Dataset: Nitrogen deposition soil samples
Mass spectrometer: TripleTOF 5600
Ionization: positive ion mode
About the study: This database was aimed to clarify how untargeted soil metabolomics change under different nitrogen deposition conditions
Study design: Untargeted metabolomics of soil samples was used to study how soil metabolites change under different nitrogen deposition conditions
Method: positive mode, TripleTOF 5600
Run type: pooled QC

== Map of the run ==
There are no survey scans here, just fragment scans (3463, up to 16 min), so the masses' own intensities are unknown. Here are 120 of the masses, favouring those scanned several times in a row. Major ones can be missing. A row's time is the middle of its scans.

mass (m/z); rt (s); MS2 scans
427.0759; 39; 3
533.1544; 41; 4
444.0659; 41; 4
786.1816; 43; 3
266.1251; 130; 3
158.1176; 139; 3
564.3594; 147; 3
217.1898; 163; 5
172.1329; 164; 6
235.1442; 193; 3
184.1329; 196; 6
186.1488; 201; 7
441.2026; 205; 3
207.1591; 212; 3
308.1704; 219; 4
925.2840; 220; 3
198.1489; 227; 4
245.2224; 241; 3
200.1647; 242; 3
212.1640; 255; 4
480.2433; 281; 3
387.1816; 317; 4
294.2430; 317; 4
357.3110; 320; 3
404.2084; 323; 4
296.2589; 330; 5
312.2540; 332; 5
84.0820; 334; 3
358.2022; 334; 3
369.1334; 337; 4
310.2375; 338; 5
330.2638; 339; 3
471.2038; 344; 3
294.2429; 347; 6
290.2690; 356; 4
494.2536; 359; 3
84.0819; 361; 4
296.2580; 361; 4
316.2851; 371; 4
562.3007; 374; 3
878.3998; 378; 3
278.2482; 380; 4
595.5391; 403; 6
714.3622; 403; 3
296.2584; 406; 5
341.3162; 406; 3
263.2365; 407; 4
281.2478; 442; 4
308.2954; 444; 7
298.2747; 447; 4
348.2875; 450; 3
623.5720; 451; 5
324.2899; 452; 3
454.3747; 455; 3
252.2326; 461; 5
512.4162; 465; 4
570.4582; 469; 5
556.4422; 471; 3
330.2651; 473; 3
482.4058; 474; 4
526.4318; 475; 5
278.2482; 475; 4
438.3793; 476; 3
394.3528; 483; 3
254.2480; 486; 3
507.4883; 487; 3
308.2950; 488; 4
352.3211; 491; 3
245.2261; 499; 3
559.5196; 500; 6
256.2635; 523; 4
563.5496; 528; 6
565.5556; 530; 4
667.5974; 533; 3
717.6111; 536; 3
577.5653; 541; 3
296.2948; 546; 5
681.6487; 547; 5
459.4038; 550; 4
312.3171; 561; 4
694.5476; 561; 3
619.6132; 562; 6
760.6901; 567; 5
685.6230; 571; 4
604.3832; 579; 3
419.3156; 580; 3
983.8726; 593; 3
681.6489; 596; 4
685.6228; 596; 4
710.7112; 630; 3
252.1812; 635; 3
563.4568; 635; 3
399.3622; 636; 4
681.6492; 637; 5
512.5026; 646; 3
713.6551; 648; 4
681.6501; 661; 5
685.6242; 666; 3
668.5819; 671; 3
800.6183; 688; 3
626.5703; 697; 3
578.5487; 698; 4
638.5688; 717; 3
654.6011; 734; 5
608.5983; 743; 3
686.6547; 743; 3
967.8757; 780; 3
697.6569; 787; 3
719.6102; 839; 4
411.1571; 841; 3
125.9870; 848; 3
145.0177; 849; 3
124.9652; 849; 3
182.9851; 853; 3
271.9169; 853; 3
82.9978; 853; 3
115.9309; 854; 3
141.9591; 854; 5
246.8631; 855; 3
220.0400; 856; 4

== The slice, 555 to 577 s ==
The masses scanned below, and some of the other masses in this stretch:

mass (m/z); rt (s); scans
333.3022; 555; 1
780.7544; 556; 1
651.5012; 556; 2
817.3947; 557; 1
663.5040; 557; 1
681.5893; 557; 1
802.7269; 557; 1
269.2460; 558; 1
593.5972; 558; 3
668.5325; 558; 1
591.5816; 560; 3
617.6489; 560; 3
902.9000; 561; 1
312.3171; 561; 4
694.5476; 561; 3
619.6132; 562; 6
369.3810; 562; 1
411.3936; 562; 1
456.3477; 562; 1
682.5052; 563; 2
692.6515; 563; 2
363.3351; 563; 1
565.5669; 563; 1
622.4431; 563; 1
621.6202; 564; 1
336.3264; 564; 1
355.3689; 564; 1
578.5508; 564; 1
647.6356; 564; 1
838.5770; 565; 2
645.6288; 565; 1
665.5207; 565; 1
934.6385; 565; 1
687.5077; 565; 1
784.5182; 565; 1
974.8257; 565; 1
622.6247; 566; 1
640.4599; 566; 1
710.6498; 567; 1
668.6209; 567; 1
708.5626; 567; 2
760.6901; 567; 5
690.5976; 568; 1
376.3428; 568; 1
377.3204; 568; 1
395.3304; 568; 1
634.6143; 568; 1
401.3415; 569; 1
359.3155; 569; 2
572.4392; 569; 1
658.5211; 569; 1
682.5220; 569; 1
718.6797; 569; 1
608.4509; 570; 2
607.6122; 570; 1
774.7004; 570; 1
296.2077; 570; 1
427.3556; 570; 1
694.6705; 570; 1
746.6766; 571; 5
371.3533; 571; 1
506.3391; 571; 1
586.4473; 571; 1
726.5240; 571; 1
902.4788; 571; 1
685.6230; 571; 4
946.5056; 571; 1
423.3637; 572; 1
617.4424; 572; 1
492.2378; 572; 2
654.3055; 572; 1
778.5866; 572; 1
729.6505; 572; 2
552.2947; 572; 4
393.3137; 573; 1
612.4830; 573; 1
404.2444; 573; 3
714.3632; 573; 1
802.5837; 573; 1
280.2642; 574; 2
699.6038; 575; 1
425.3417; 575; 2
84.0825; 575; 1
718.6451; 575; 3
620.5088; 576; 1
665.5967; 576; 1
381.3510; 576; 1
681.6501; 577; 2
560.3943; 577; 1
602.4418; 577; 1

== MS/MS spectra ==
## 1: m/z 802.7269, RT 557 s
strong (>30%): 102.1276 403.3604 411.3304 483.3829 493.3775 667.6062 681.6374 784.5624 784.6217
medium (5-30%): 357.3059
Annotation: Fragments with one fitting formula: 102.1276 C6H16N+. Formula: undetermined. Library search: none.

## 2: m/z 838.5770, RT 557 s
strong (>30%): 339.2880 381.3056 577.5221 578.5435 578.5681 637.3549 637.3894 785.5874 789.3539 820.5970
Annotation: Formula: undetermined. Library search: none.

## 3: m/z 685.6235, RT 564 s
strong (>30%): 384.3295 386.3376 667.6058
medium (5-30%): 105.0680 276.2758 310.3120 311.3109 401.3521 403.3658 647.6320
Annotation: Tentative composition C44H81N2O3+. This scan alone may not settle the call.

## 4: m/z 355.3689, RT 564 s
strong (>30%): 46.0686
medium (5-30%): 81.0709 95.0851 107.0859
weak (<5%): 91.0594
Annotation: Ion C22H47N2O+, likely [M+H]+ of C22H46N2O; structure open. Much of the strong signal is not assigned to this ion.

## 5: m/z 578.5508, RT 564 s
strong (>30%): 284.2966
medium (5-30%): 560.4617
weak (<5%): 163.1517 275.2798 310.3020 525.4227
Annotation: Tentative composition C37H72NO3+.
Annotated peaks:
  284.2966 C18H38NO+

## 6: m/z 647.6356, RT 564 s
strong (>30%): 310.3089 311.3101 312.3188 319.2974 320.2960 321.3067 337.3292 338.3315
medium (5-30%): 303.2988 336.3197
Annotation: Formula: undetermined. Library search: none.

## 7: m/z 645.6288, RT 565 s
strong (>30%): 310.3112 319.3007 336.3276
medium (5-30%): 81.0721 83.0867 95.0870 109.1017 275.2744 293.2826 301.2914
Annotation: Tentative composition C42H81N2O2+. This scan alone may not settle the call.
Annotated peaks:
  83.0867 C6H11+
  95.0870 C7H11+
  109.1017 C8H13+
  275.2744 C20H35+
  293.2826 C20H37O+
  301.2914 C22H37+
  310.3112 C20H40NO+
  319.3007 C22H39O+
  336.3276 C22H42NO+
Ranked candidates for C42H80N2O2 [M+H]+:
  N-[6-[[(Z)-octadec-9-enoyl]amino]hexyl]octadec-9-enamide, CCCCCCCCC=CCCCCCCCC(=O)NCCCCCCNC(=O)CCCCCCCC=CCCCCCCCC 46%
  other 54%

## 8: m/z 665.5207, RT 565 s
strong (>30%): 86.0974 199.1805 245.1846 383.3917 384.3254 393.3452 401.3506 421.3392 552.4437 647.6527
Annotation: Tentative composition C37H69N4O6+.
Annotated peaks:
  86.0974 C5H12N+
  199.1805 C11H23N2O+
  245.1846 C12H25N2O3+
  383.3917 C25H51O2+
  421.3392 C20H45N4O5+
  552.4437 C36H58NO3+

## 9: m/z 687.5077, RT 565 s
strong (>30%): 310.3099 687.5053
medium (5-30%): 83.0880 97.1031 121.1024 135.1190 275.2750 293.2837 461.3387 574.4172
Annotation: Tentative composition C37H68N4NaO6+. Another ion of the same compound would help confirm this.
Annotated peaks:
  121.1024 C9H13+
  275.2750 C20H35+
  310.3099 C20H40NO+
  687.5053 C37H68N4NaO6+ precursor

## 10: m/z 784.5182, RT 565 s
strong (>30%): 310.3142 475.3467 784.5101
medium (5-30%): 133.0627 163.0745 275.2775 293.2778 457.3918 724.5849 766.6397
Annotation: Formula: undetermined. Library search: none.

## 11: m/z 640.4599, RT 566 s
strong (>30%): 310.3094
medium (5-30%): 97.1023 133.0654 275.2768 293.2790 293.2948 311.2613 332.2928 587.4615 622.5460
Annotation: Fragments with one fitting formula: 97.1023 C7H13+. Formula: undetermined. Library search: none.

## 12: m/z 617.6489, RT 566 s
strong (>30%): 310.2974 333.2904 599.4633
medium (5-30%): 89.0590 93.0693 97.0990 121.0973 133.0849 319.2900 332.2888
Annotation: Fragments with one fitting formula: 89.0590 C4H9O2+. Formula: undetermined. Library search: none.

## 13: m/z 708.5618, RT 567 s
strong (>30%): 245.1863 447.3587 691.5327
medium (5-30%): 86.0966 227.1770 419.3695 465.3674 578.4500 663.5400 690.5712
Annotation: Mass differences fit NH3 to 691.5327. Fragments with one fitting formula: 86.0966 C5H12N+. Possible markers: 86.0966 (leucine or isoleucine immonium). Candidate ion formulas, none certain: C44H74N3O4+ 0.22. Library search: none.

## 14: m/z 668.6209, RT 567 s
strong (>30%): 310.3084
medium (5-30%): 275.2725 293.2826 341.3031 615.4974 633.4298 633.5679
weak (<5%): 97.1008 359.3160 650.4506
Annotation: Ion formula C41H82NO5+; adduct and structure open.
Annotated peaks:
  97.1008 C7H13+
  275.2725 C20H35+
  293.2826 C20H37O+
  310.3084 C20H40NO+
  341.3031 C21H41O3+
  359.3160 C21H43O4+

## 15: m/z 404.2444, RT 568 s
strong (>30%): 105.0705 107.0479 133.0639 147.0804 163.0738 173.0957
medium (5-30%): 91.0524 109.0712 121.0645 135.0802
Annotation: Ion C23H34NO5+, likely [M+H]+ of C23H33NO5; structure open.
Annotated peaks:
  105.0705 C8H9+
  107.0479 C7H7O+
  121.0645 C8H9O+
  133.0639 C9H9O+
  135.0802 C9H11O+
  147.0804 C10H11O+
  173.0957 C12H13O+

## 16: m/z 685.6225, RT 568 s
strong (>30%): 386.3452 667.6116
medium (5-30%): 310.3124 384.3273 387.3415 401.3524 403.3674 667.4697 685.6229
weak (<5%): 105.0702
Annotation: Ion C44H81N2O3+, likely [M+H]+ of C44H80N2O3; structure open. Likely class: Fatty Acyls.
Annotated peaks:
  105.0702 C8H9+
  310.3124 C20H40NO+
  384.3273 C26H42NO+
  386.3452 C26H44NO+
  401.3524 C26H45N2O+
  403.3674 C26H47N2O+
  667.6116 C44H79N2O2+ loss of H2O
  685.6229 C44H81N2O3+ precursor
Ranked candidates for C44H80N2O3 [M+H]+:
  CCCCCCCCCCCCCCCCCC(=O)NCc1cccc(CNC(=O)CCCCCCCCCCC(O)CCCCCC)c1 16%
  CCCCCCCCCCCCCCCCCC(=O)NCc1cccc(CNC(=O)CCCCCCCCCCCCCCCCCO)c1 (in silico) 3%
  other 81%

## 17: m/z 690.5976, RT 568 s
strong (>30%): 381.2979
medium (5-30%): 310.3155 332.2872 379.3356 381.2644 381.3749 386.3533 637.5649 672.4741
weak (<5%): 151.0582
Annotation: Tentative composition C41H81NNaO5+. Another ion of the same compound would help confirm this.
Annotated peaks:
  381.2644 C20H38NaO5+
  381.3749 C25H49O2+

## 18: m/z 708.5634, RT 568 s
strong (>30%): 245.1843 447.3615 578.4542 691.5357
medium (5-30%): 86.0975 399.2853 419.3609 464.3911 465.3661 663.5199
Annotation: Mass differences fit NH3 to 691.5357. Fragments with one fitting formula: 86.0975 C5H12N+. Possible markers: 86.0975 (leucine or isoleucine immonium). Formula: undetermined. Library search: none.

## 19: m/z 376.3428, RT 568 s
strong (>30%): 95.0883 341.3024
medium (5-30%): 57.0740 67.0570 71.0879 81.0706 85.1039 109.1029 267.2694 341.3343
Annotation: Ion formula C21H46NO4+; adduct and structure open. This scan alone may not settle the call.

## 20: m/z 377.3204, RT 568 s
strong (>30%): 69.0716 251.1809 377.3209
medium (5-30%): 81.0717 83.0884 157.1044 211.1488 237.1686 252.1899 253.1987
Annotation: Ion formula C28H41+; adduct and structure open. This scan alone may not settle the call. Much of the strong signal is not assigned to this ion.

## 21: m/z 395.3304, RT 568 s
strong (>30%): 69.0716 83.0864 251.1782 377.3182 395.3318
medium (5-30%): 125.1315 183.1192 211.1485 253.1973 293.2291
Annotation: Ion C28H43O+, likely [M+H]+ of C28H42O; structure open.
Annotated peaks:
  83.0864 C6H11+
  125.1315 C9H17+
  211.1485 C16H19+
  251.1782 C19H23+
  253.1973 C19H25+
  293.2291 C22H29+
  377.3182 C28H41+ loss of H2O
  395.3318 C28H43O+ precursor
Ranked candidates:
  CC(C)C(C)C=CC(C)C1CC=C2C3=C(CCC21C)C1(C)CCC(O)CC1=CC3 as [M+H]+ 34%
  Cerevisterol, CC(C)C(C)C=CC(C)C1CCC2C3=CC(O)C4(O)CC(O)CCC4(C)C3CCC21C as [M+H-2H2O]+ 14%
  other 52%

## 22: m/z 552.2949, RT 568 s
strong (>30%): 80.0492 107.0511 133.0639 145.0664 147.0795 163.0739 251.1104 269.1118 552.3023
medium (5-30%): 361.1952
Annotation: Formula: undetermined. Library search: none.

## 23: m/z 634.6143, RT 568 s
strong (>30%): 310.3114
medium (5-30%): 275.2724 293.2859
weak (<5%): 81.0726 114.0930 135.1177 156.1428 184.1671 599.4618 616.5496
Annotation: Candidate ion formulas, none certain: C41H80NO3+ 0.79. The first would be C41H79NO3 as [M+H]+. Assuming C41H80NO3+: peaks explained: 310.3114 C20H40NO+, 293.2859 C20H37O+, 275.2724 C20H35+. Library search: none.

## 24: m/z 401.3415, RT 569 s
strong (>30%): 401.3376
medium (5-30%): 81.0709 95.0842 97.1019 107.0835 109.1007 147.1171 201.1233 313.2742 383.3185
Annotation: Fragments with one fitting formula: 147.1171 C11H15+, 97.1019 C7H13+, 81.0709 C6H9+. Formula: undetermined. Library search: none.

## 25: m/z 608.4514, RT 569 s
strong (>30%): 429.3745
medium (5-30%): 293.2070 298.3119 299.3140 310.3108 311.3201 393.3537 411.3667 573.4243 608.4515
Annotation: Tentative composition C35H62NO7+.
Annotated peaks:
  298.3119 C19H40NO+
  310.3108 C20H40NO+
  429.3745 C29H49O2+
  608.4515 C35H62NO7+ precursor

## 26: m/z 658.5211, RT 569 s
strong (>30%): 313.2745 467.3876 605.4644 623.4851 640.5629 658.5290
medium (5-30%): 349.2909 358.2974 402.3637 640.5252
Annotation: Mass differences fit H2O + NH3 to 623.4851. Formula: undetermined. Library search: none.

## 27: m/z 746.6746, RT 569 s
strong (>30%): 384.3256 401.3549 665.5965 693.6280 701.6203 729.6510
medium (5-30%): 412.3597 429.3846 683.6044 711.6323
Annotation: Tentative composition C46H88N3O4+. Another ion of the same compound would help confirm this.
Annotated peaks:
  401.3549 C26H45N2O+
  429.3846 C28H49N2O+
  665.5965 C44H77N2O2+
  683.6044 C44H79N2O3+
  693.6280 C46H81N2O2+ loss of 2 H2O + NH3
  701.6203 C44H81N2O4+ loss of C2H7N
  729.6510 C46H85N2O4+ loss of NH3

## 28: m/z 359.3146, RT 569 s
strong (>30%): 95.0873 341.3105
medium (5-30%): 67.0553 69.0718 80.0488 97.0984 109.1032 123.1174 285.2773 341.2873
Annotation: Ion formula C21H43O4+; adduct and structure open. Much of the strong signal is not assigned to this ion.

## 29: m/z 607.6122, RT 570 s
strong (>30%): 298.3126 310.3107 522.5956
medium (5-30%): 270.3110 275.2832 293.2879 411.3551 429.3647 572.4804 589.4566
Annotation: Candidate ion formulas, none certain: C39H79N2O2+ 0.35. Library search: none.

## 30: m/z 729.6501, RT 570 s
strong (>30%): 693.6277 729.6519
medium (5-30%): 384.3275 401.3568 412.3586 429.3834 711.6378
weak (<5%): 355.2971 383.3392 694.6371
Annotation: Ion C46H85N2O4+, likely [M+H]+ of C46H84N2O4; structure open.
Annotated peaks:
  384.3275 C26H42NO+
  412.3586 C28H46NO+
  429.3834 C28H49N2O+
  693.6277 C46H81N2O2+ loss of 2 H2O
  711.6378 C46H83N2O3+ loss of H2O
  729.6519 C46H85N2O4+ precursor

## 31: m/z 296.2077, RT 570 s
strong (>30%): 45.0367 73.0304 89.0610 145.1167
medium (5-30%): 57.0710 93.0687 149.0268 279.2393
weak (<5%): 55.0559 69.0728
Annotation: Tentative composition C13H30NO6+. This scan alone may not settle the call. Much of the strong signal is not assigned to this ion.

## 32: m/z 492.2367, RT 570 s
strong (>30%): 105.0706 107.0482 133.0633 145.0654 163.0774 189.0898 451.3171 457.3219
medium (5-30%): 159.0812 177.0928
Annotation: Fragments with one fitting formula: 105.0706 C8H9+. Formula: undetermined. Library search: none.

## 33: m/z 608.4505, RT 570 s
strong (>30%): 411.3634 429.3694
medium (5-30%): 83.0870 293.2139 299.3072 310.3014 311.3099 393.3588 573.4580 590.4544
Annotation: Tentative composition C35H62NO7+.

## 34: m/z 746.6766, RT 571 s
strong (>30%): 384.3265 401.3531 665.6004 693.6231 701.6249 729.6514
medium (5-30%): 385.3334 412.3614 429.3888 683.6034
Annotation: Tentative composition C46H88N3O4+. Another ion of the same compound would help confirm this.
Annotated peaks:
  384.3265 C26H42NO+
  385.3334 C23H45O4+
  401.3531 C26H45N2O+
  665.6004 C44H77N2O2+
  683.6034 C44H79N2O3+
  701.6249 C44H81N2O4+ loss of C2H7N
  729.6514 C46H85N2O4+ loss of NH3

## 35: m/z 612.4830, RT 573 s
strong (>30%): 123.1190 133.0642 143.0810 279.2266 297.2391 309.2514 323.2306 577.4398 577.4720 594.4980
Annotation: Tentative composition C35H66NO7+.

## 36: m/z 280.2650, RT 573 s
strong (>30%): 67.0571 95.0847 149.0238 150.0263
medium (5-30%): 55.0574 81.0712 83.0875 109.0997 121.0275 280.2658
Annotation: Tentative composition C18H34NO+. This scan alone may not settle the call. Much of the strong signal is not assigned to this ion.

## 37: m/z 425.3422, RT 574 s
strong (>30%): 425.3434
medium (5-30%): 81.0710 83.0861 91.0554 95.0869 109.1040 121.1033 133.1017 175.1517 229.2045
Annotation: Tentative composition C29H45O2+.
Annotated peaks:
  81.0710 C6H9+
  83.0861 C6H11+
  91.0554 C7H7+
  95.0869 C7H11+
  133.1017 C10H13+
  425.3434 C29H45O2+ precursor

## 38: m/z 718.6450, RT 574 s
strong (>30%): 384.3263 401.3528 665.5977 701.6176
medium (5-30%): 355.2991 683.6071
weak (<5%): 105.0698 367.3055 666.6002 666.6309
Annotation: Ion C44H84N3O4+, likely [M+NH4]+ of C44H80N2O4; structure open.
Annotated peaks:
  355.2991 C25H39O+
  384.3263 C26H42NO+
  401.3528 C26H45N2O+
  665.5977 C44H77N2O2+ loss of 2 H2O + NH3
  683.6071 C44H79N2O3+ loss of H2O + NH3
  701.6176 C44H81N2O4+ loss of NH3

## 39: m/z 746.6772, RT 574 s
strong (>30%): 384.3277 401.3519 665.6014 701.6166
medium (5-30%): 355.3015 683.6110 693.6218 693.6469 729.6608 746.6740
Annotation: Tentative composition C46H88N3O4+. Another ion of the same compound would help confirm this.
Annotated peaks:
  355.3015 C25H39O+
  384.3277 C26H42NO+
  401.3519 C26H45N2O+
  665.6014 C44H77N2O2+
  683.6110 C44H79N2O3+
  693.6469 C43H85N2O4+ loss of C3H3N
  701.6166 C44H81N2O4+ loss of C2H7N
  746.6740 C46H88N3O4+ precursor

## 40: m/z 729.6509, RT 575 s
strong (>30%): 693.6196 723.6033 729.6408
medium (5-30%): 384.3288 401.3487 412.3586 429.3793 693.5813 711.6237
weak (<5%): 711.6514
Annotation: Tentative composition C46H85N2O4+. This scan alone may not settle the call.

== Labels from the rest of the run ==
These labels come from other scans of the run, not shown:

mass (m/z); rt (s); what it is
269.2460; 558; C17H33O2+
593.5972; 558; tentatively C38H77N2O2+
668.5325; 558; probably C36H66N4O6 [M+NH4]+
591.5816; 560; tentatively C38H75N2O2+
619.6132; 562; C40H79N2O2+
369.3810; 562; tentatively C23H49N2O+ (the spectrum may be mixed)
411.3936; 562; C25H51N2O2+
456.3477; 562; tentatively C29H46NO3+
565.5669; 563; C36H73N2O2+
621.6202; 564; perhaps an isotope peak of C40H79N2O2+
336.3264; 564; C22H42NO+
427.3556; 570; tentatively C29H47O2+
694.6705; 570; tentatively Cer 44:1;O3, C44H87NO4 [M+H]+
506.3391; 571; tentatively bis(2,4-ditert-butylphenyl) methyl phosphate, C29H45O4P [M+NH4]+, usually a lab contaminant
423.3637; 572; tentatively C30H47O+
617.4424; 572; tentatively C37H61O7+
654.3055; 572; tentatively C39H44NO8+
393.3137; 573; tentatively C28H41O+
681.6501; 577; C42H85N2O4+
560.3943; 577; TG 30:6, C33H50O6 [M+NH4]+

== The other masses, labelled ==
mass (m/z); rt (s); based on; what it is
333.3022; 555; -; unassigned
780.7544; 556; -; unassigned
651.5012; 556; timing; probably [M+H]+ of the molecule that gives 668.5325 (C36H66N4O6)
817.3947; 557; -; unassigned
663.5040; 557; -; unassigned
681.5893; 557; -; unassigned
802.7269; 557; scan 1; unassigned
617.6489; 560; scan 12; unassigned
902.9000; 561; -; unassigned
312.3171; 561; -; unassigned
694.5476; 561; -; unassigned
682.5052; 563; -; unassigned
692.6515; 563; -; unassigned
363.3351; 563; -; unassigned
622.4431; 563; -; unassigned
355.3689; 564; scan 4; probably C22H46N2O [M+H]+ (the spectrum may be mixed)
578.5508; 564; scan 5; tentatively C37H72NO3+
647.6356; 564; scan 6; unassigned
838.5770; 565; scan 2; unassigned
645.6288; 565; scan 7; tentatively C42H81N2O2+
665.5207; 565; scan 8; tentatively C37H69N4O6+
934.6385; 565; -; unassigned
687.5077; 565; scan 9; tentatively C37H68N4NaO6+
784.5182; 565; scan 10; unassigned
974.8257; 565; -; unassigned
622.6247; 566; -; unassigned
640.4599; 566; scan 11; unassigned
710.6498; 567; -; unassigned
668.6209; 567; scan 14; C41H82NO5+
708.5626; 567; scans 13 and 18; unassigned
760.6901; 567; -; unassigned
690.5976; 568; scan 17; tentatively C41H81NNaO5+
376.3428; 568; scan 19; probably C21H46NO4+
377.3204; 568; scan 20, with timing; probably [M+H-H2O]+ of the molecule that gives 395.3304 (C28H42O)
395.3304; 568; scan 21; probably C28H42O [M+H]+
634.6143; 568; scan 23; unassigned
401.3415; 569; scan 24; unassigned
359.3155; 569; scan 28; probably C21H43O4+ (the spectrum may be mixed)
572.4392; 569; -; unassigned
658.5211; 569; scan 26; unassigned
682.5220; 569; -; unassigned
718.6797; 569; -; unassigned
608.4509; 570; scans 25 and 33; tentatively C35H62NO7+
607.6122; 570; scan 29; unassigned
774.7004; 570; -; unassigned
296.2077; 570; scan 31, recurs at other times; tentatively C13H30NO6+ (the spectrum may be mixed) (perhaps background, or a peak's tail)
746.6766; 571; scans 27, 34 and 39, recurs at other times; tentatively C46H88N3O4+ (perhaps background, or a peak's tail)
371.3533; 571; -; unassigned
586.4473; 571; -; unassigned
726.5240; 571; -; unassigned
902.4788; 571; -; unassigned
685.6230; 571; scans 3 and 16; probably C44H80N2O3 [M+H]+
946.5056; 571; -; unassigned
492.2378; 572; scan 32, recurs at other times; unassigned (perhaps background, or a peak's tail)
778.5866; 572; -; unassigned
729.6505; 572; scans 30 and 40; probably C46H84N2O4 [M+H]+
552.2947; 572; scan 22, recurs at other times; unassigned (perhaps background, or a peak's tail)
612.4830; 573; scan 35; tentatively C35H66NO7+
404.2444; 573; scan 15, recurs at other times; probably C23H33NO5 [M+H]+ (perhaps background, or a peak's tail)
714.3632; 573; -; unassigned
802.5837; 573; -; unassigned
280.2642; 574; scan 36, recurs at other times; tentatively C18H34NO+ (the spectrum may be mixed) (perhaps background, or a peak's tail)
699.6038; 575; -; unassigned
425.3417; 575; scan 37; tentatively C29H45O2+
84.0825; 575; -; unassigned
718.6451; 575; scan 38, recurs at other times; probably C44H80N2O4 [M+NH4]+ (perhaps background, or a peak's tail)
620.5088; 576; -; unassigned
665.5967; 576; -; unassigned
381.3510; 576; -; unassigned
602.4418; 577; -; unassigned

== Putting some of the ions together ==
- At 558 s, 2 masses probably come from one molecule, C36H66N4O6: 668.5325 [M+NH4]+ and 651.5012 [M+H]+.
- At 568 s, 2 masses probably come from one molecule, C28H42O: 395.3304 [M+H]+ and 377.3204 [M+H-H2O]+.